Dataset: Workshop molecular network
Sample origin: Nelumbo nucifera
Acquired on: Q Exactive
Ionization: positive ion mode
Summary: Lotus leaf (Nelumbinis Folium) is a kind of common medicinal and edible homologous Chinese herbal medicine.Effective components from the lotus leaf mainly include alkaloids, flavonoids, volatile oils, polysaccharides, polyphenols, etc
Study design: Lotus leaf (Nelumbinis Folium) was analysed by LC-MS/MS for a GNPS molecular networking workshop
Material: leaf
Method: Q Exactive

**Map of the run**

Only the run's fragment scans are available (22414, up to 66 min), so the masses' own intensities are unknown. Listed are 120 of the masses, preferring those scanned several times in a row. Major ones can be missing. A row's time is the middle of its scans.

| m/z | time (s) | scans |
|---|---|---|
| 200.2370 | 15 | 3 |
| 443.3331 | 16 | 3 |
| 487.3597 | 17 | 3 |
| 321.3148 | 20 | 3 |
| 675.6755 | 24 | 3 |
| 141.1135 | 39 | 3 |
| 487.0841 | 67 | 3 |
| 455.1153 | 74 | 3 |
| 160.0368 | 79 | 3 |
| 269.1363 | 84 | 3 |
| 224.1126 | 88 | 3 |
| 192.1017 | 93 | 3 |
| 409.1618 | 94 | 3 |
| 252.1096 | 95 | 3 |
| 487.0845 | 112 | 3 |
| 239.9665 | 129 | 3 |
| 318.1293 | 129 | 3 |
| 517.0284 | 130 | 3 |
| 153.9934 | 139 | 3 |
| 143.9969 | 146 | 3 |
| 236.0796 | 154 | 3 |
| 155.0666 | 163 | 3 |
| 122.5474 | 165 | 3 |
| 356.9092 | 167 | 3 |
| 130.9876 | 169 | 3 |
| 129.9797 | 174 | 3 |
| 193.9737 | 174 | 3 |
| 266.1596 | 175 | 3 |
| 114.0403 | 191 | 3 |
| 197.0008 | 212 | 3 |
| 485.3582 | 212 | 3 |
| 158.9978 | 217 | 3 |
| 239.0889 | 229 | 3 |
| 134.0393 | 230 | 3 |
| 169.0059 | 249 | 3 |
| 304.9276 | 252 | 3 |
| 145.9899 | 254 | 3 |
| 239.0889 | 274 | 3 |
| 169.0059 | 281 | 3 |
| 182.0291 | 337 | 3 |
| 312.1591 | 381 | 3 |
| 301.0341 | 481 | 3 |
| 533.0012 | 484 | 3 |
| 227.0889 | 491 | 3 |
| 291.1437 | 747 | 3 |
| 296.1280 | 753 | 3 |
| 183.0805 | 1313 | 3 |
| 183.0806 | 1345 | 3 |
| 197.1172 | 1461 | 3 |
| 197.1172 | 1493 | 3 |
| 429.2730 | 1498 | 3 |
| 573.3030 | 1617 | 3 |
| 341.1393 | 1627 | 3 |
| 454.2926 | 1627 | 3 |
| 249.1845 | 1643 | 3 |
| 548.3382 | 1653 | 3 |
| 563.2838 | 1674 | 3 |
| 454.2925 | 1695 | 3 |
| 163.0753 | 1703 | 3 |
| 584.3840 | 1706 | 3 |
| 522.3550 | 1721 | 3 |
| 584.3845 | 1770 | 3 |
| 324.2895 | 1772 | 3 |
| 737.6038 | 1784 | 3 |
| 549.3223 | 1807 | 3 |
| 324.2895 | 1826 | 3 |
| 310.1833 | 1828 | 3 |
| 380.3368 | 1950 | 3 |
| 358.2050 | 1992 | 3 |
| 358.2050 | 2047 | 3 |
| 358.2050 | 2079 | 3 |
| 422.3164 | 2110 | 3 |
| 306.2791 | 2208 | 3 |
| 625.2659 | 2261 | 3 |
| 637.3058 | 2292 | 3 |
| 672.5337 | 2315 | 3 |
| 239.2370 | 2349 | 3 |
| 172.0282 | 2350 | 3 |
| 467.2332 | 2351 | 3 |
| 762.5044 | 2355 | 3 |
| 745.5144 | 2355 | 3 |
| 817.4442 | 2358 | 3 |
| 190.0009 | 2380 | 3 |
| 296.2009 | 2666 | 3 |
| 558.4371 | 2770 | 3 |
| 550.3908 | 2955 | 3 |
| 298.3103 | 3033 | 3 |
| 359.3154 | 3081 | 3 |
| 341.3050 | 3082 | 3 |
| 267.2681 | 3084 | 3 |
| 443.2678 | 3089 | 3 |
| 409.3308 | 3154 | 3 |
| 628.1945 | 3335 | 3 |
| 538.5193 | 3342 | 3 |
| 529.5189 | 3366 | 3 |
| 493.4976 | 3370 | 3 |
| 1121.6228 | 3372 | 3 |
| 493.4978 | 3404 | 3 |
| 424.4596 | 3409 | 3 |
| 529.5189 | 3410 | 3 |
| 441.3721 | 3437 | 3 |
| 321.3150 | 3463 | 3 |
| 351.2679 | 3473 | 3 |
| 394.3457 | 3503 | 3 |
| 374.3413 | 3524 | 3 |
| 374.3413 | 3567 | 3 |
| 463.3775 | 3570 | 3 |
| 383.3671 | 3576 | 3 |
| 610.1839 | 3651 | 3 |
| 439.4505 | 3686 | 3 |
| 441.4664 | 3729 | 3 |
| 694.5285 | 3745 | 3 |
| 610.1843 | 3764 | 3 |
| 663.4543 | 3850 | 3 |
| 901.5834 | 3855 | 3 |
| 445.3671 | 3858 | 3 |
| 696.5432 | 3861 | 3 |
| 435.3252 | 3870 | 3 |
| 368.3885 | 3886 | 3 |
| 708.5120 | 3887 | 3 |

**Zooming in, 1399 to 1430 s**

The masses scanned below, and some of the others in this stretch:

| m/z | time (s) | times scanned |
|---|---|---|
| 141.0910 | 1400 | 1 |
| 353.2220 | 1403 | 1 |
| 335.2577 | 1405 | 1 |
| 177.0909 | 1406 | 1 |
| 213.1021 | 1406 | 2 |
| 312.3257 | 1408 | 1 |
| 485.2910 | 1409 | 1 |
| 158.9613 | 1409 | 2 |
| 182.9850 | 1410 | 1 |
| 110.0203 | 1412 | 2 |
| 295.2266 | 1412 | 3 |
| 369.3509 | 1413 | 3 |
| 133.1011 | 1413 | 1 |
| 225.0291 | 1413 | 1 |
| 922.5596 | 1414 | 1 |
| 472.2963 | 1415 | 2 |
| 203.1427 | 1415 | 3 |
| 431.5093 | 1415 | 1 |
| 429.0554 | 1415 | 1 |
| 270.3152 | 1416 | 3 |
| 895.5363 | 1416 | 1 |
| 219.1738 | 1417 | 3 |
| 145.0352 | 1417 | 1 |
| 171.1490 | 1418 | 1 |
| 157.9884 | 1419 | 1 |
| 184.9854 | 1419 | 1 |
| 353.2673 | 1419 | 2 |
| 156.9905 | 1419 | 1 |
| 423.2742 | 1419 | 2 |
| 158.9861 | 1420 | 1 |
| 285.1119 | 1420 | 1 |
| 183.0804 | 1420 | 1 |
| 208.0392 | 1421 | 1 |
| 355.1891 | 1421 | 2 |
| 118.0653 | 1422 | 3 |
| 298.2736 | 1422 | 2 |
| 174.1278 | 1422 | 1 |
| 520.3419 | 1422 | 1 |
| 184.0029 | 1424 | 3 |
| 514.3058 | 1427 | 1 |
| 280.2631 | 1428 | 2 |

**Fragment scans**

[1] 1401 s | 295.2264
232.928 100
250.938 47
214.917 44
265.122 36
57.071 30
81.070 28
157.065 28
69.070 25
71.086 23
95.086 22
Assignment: C18H31O3+; most likely C18H30O3 as [M+H]+. No structure assigned. Some main peaks are unassigned, so the spectrum may be mixed.

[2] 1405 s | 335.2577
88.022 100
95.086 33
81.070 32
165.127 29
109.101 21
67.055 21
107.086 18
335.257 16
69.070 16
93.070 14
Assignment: Composition C21H35O3+; not identified further.
Peak assignments: 335.257 C21H35O3+ precursor | 165.127 C11H17O+ | 109.101 C8H13+ | 107.086 C8H11+ | 95.086 C7H11+ | 93.070 C7H9+ | 81.070 C6H9+ | 69.070 C5H9+ | 67.055 C5H7+

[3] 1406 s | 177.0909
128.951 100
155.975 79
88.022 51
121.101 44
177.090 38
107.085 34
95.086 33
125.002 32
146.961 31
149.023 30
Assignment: Ion formula probably C11H13O2+. Some main peaks are unassigned, so the spectrum may be mixed.

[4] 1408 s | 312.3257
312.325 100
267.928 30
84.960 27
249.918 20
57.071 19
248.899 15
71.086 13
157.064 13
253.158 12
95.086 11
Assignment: Ion formula probably C20H42NO+. The call may need more than this one scan.

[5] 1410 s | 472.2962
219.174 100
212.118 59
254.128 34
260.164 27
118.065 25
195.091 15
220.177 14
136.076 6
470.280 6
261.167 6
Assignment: C30H38N3O2+; most likely C30H37N3O2 as [M+H]+. No structure assigned. Likely class: Benzene and substituted derivatives.
Candidates for C30H37N3O2 [M+H]+, with the chance of each: CC(C)(C)c1cc(CCC(=O)NC(=Nc2ccccc2)Nc2ccccc2)cc(C(C)(C)C)c1O (in silico) (0.19) | other (0.81)
Peak assignments: 260.164 C16H22NO2+ | 254.128 C15H16N3O+ | 219.174 C15H23O+ | 212.118 C13H14N3+ | 195.091 C13H11N2+ | 136.076 C8H10NO+ | 118.065 C8H8N+

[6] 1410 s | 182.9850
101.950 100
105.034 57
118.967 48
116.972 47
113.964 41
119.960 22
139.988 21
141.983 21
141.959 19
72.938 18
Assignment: Likely inorganic or metal-containing ion.

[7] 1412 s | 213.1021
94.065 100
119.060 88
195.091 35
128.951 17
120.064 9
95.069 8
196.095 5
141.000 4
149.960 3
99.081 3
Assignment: [M+H]+ of C13H12N2O, probably 1,3-Diphenylurea, O=C(Nc1ccccc1)Nc1ccccc1. Likely class: Benzene and substituted derivatives.
Candidates for C13H12N2O [M+H]+, with the chance of each: 1,3-Diphenylurea, O=C(Nc1ccccc1)Nc1ccccc1 (0.73) | other (0.27)
Peak assignments: 195.091 C13H11N2+ (H2O lost) | 119.060 C7H7N2+ (C6H6O lost) | 94.065 C6H8N+

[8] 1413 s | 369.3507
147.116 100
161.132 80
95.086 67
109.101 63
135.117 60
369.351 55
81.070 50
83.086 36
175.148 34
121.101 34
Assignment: Composition C27H45+; not identified further. Likely class: Steroids and steroid derivatives.
Candidates, with the chance of each: Cholestan-3-One, CC(C)CCCC(C)C1CCC2C3CCC4CC(=O)CCC4(C)C3CCC12C as [M+H-H2O]+ (0.18) | 5-beta-cholestan-3-beta,6-beta-diol, CC(C)CCCC(C)C1CCC2C3CC(O)C4CC(O)CCC4(C)C3CCC12C as [M+H-2H2O]+ (0.07) | 5beta-cholestane-3alpha,7alpha-diol, CC(C)CCCC(C)C1CCC2C3C(O)CC4CC(O)CCC4(C)C3CCC12C as [M+H-2H2O]+ (0.06) | 5alpha-Hydroxycholesterol, CC(C)CCCC(C)C1CCC2C3CCC4(O)CC(O)CCC4(C)C3CCC12C as [M+H-2H2O]+ (0.06) | CC(C)CCCC(C)C1CCC2C3CCC4CC(O)CC(O)C4(C)C3CCC12C as [M+H-2H2O]+ (0.05) | other (0.58)
Peak assignments: 369.351 C27H45+ precursor | 175.148 C13H19+ | 161.132 C12H17+ | 147.116 C11H15+ | 135.117 C10H15+ | 121.101 C9H13+ | 109.101 C8H13+ | 95.086 C7H11+ | 83.086 C6H11+ | 81.070 C6H9+

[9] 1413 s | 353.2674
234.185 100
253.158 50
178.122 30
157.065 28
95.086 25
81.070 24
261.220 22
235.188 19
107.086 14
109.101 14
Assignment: Composition C21H37O4+; not identified further.

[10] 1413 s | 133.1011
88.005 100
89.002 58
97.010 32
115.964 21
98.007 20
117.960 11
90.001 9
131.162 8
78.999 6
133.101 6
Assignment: Ion formula probably C10H13+. The call may need more than this one scan. Some main peaks are unassigned, so the spectrum may be mixed.

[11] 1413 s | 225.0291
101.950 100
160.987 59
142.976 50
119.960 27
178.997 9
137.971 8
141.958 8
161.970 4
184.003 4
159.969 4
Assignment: Likely inorganic or metal-containing ion.

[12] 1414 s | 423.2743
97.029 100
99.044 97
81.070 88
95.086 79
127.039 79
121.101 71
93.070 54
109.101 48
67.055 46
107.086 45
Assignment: Composition C24H39O6+; not identified further.
Peak assignments: 127.039 C6H7O3+ | 121.101 C9H13+ | 109.101 C8H13+ | 107.086 C8H11+ | 99.044 C5H7O2+ | 97.029 C5H5O2+ | 95.086 C7H11+ | 93.070 C7H9+ | 81.070 C6H9+ | 67.055 C5H7+

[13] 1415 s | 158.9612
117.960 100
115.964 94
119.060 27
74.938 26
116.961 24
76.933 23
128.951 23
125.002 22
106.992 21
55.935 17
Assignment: Likely inorganic or metal-containing ion.

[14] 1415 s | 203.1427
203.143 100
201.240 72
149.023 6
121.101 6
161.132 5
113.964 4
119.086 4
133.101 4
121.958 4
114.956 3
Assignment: Ion formula probably C14H19O+.

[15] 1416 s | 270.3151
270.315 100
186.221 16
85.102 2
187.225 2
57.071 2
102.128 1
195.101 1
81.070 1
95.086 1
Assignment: Composition C18H40N+; not identified further. Likely class: Organonitrogen compounds.
Peak assignments: 270.315 C18H40N+ precursor | 186.221 C12H28N+ (C6H12 lost) | 102.128 C6H16N+ | 85.102 C6H13+ | 57.071 C4H9+

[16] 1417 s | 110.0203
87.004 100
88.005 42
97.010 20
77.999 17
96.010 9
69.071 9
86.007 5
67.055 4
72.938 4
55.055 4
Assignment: Likely inorganic or metal-containing ion.

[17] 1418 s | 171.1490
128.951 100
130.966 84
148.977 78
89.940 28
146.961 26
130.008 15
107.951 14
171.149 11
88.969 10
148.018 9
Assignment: Ion formula probably C9H19N2O+. The call may need more than this one scan. Some main peaks are unassigned, so the spectrum may be mixed.

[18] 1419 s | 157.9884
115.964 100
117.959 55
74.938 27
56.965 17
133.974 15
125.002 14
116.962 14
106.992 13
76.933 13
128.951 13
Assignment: Likely inorganic or metal-containing ion.

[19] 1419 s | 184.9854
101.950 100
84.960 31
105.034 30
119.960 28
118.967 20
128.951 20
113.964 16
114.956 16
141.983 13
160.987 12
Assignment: Likely inorganic or metal-containing ion.

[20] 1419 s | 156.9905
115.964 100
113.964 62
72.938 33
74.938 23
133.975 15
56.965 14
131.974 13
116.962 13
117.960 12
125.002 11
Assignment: Likely inorganic or metal-containing ion.

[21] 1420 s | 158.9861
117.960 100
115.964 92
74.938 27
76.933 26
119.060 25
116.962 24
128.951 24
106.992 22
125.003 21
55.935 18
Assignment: Likely inorganic or metal-containing ion.

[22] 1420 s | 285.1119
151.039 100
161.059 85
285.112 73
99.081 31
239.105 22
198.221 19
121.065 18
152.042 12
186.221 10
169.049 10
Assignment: C17H17O4+; most likely C17H16O4 as [M+H]+. No structure assigned.
Candidates for C17H16O4 [M+H]+, with the chance of each: Isoliquiritigenin 4,4'-dimethyl ether, COc1ccc(C=CC(=O)c2ccc(OC)cc2O)cc1 (0.06) | COc1ccc(C2CC(=O)c3ccc(OC)cc3O2)cc1 (0.04) | other (0.90)
Peak assignments: 285.112 C17H17O4+ precursor | 169.049 C8H9O4+ | 161.059 C10H9O2+ | 151.039 C8H7O3+ | 121.065 C8H9O+ | 99.081 C6H11O+

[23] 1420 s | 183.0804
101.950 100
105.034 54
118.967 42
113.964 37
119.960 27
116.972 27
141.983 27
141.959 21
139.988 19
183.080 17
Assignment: Ion formula probably C13H11O+. The call may need more than this one scan. Some main peaks are unassigned, so the spectrum may be mixed.

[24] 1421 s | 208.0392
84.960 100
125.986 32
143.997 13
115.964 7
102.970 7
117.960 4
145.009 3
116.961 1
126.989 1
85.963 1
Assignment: Probably not a sample metabolite as such: calcium adduct ion, CaC7H10N3O2+.

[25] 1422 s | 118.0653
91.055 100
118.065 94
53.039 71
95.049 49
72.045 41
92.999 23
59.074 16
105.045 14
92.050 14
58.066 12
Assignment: Composition C8H8N+; not identified further.
Peak assignments: 118.065 C8H8N+ precursor | 92.050 C6H6N+ (C2H2 lost) | 91.055 C7H7+ (HCN lost) | 53.039 C4H5+ (C4H3N lost)

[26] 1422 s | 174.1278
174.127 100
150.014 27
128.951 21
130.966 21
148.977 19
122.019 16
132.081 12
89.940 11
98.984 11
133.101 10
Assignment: Ion formula probably C12H16N+. The call may need more than this one scan.

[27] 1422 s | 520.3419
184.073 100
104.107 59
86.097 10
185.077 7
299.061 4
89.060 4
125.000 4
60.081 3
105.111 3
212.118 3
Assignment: C26H51NO7P+; most likely C26H50NO7P as [M+H]+. No structure assigned. Likely class: Glycerophospholipids.
Peak assignments: 184.073 C5H15NO4P+ | 104.107 C5H14NO+ | 86.097 C5H12N+

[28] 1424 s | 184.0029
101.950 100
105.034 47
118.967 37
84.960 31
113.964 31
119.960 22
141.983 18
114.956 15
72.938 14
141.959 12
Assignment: Likely inorganic or metal-containing ion.

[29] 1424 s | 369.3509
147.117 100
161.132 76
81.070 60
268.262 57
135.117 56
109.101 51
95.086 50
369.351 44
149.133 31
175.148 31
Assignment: Composition C27H45+; not identified further. Likely class: Steroids and steroid derivatives.
Peak assignments: 369.351 C27H45+ precursor | 175.148 C13H19+ | 161.132 C12H17+ | 149.133 C11H17+ | 147.117 C11H15+ | 135.117 C10H15+ | 109.101 C8H13+ | 95.086 C7H11+ | 81.070 C6H9+

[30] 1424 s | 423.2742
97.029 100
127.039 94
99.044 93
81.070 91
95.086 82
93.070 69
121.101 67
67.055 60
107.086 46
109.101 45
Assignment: Composition C24H39O6+; not identified further.
Peak assignments: 127.039 C6H7O3+ | 121.101 C9H13+ | 109.101 C8H13+ | 107.086 C8H11+ | 99.044 C5H7O2+ | 97.029 C5H5O2+ | 95.086 C7H11+ | 93.070 C7H9+ | 81.070 C6H9+ | 67.055 C5H7+

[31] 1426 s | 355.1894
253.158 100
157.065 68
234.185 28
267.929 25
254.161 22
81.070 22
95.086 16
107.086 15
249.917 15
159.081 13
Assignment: C22H27O4+; most likely C22H26O4 as [M+H]+. No structure assigned. Likely class: Steroids and steroid derivatives.
Candidates for C22H26O4 [M+H]+, with the chance of each: CC(=O)Oc1ccc2c(c1)CCC1C2=CCC2(C)C(OC(C)=O)CCC12 (0.35) | other (0.65)
Peak assignments: 253.158 C18H21O+ | 159.081 C11H11O+ | 157.065 C11H9O+ | 107.086 C8H11+ | 95.086 C7H11+ | 81.070 C6H9+

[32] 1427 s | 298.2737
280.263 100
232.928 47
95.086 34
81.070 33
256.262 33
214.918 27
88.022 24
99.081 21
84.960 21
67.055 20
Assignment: C18H36NO2+; most likely C18H35NO2 as [M+H]+. No structure assigned.
Peak assignments: 280.263 C18H34NO+ (H2O lost) | 99.081 C6H11O+ | 95.086 C7H11+ | 81.070 C6H9+ | 67.055 C5H7+

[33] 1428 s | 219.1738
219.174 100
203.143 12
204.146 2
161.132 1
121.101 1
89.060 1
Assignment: Composition C15H23O+; not identified further.
Peak assignments: 219.174 C15H23O+ precursor | 203.143 C14H19O+ (CH4 lost) | 161.132 C12H17+ (C3H6O lost) | 121.101 C9H13+ (C6H10O lost)

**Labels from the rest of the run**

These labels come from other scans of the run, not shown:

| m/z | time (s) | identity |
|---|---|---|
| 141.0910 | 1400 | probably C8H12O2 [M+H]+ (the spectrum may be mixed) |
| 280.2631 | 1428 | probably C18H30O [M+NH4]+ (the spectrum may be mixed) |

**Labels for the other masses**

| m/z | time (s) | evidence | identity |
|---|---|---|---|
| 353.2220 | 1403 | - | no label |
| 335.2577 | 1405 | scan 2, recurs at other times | C21H35O3+ (perhaps background, or a peak's tail) |
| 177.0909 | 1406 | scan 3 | tentatively C11H13O2+ (the spectrum may be mixed) |
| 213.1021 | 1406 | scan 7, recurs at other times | likely 1,3-Diphenylurea, C13H12N2O [M+H]+, usually a lab contaminant (perhaps background, or a peak's tail) |
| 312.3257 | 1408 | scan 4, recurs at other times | tentatively C20H42NO+ (perhaps background, or a peak's tail) |
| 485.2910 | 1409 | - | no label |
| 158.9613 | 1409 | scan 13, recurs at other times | probably an inorganic or metal-containing ion (perhaps background, or a peak's tail) |
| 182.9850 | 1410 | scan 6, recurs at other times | probably an inorganic or metal-containing ion (perhaps background, or a peak's tail) |
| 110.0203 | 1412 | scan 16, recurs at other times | probably an inorganic or metal-containing ion (perhaps background, or a peak's tail) |
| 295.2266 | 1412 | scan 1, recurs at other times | probably C18H30O3 [M+H]+ (the spectrum may be mixed) (perhaps background, or a peak's tail) |
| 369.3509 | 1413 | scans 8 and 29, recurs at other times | C27H45+ (perhaps background, or a peak's tail) |
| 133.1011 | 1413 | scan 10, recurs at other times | tentatively C10H13+ (the spectrum may be mixed) (perhaps background, or a peak's tail) |
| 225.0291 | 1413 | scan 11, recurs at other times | probably an inorganic or metal-containing ion (perhaps background, or a peak's tail) |
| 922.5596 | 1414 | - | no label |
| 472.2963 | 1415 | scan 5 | probably C30H37N3O2 [M+H]+ |
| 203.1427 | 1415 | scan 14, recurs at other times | tentatively C14H19O+ (perhaps background, or a peak's tail) |
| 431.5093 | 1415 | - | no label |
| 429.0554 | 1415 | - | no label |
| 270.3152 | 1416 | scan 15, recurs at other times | C18H40N+ (perhaps background, or a peak's tail) |
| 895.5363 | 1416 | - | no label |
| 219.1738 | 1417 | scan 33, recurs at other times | C15H23O+ (perhaps background, or a peak's tail) |
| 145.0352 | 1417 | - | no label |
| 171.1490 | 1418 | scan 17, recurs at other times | tentatively C9H19N2O+ (the spectrum may be mixed) (perhaps background, or a peak's tail) |
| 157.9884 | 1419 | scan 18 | probably an inorganic or metal-containing ion |
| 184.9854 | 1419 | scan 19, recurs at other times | probably an inorganic or metal-containing ion (perhaps background, or a peak's tail) |
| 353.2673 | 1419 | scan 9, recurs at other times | probably C21H37O4+ (perhaps background, or a peak's tail) |
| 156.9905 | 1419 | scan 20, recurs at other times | probably an inorganic or metal-containing ion (perhaps background, or a peak's tail) |
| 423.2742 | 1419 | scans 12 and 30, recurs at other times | C24H39O6+ (perhaps background, or a peak's tail) |
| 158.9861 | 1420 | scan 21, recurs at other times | probably an inorganic or metal-containing ion (perhaps background, or a peak's tail) |
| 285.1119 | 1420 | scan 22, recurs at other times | probably C17H16O4 [M+H]+ (perhaps background, or a peak's tail) |
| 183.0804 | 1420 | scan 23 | tentatively C13H11O+ (the spectrum may be mixed) |
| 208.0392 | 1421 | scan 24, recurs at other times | probably a calcium adduct ion (perhaps background, or a peak's tail) |
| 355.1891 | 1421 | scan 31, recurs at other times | probably C22H26O4 [M+H]+ (perhaps background, or a peak's tail) |
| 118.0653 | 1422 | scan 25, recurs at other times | C8H8N+ (perhaps background, or a peak's tail) |
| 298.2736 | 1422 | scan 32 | probably C18H35NO2 [M+H]+ |
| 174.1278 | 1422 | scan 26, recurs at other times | tentatively C12H16N+ (perhaps background, or a peak's tail) |
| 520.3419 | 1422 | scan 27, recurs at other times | probably C26H50NO7P [M+H]+ (perhaps background, or a peak's tail) |
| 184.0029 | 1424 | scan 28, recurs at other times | probably an inorganic or metal-containing ion (perhaps background, or a peak's tail) |
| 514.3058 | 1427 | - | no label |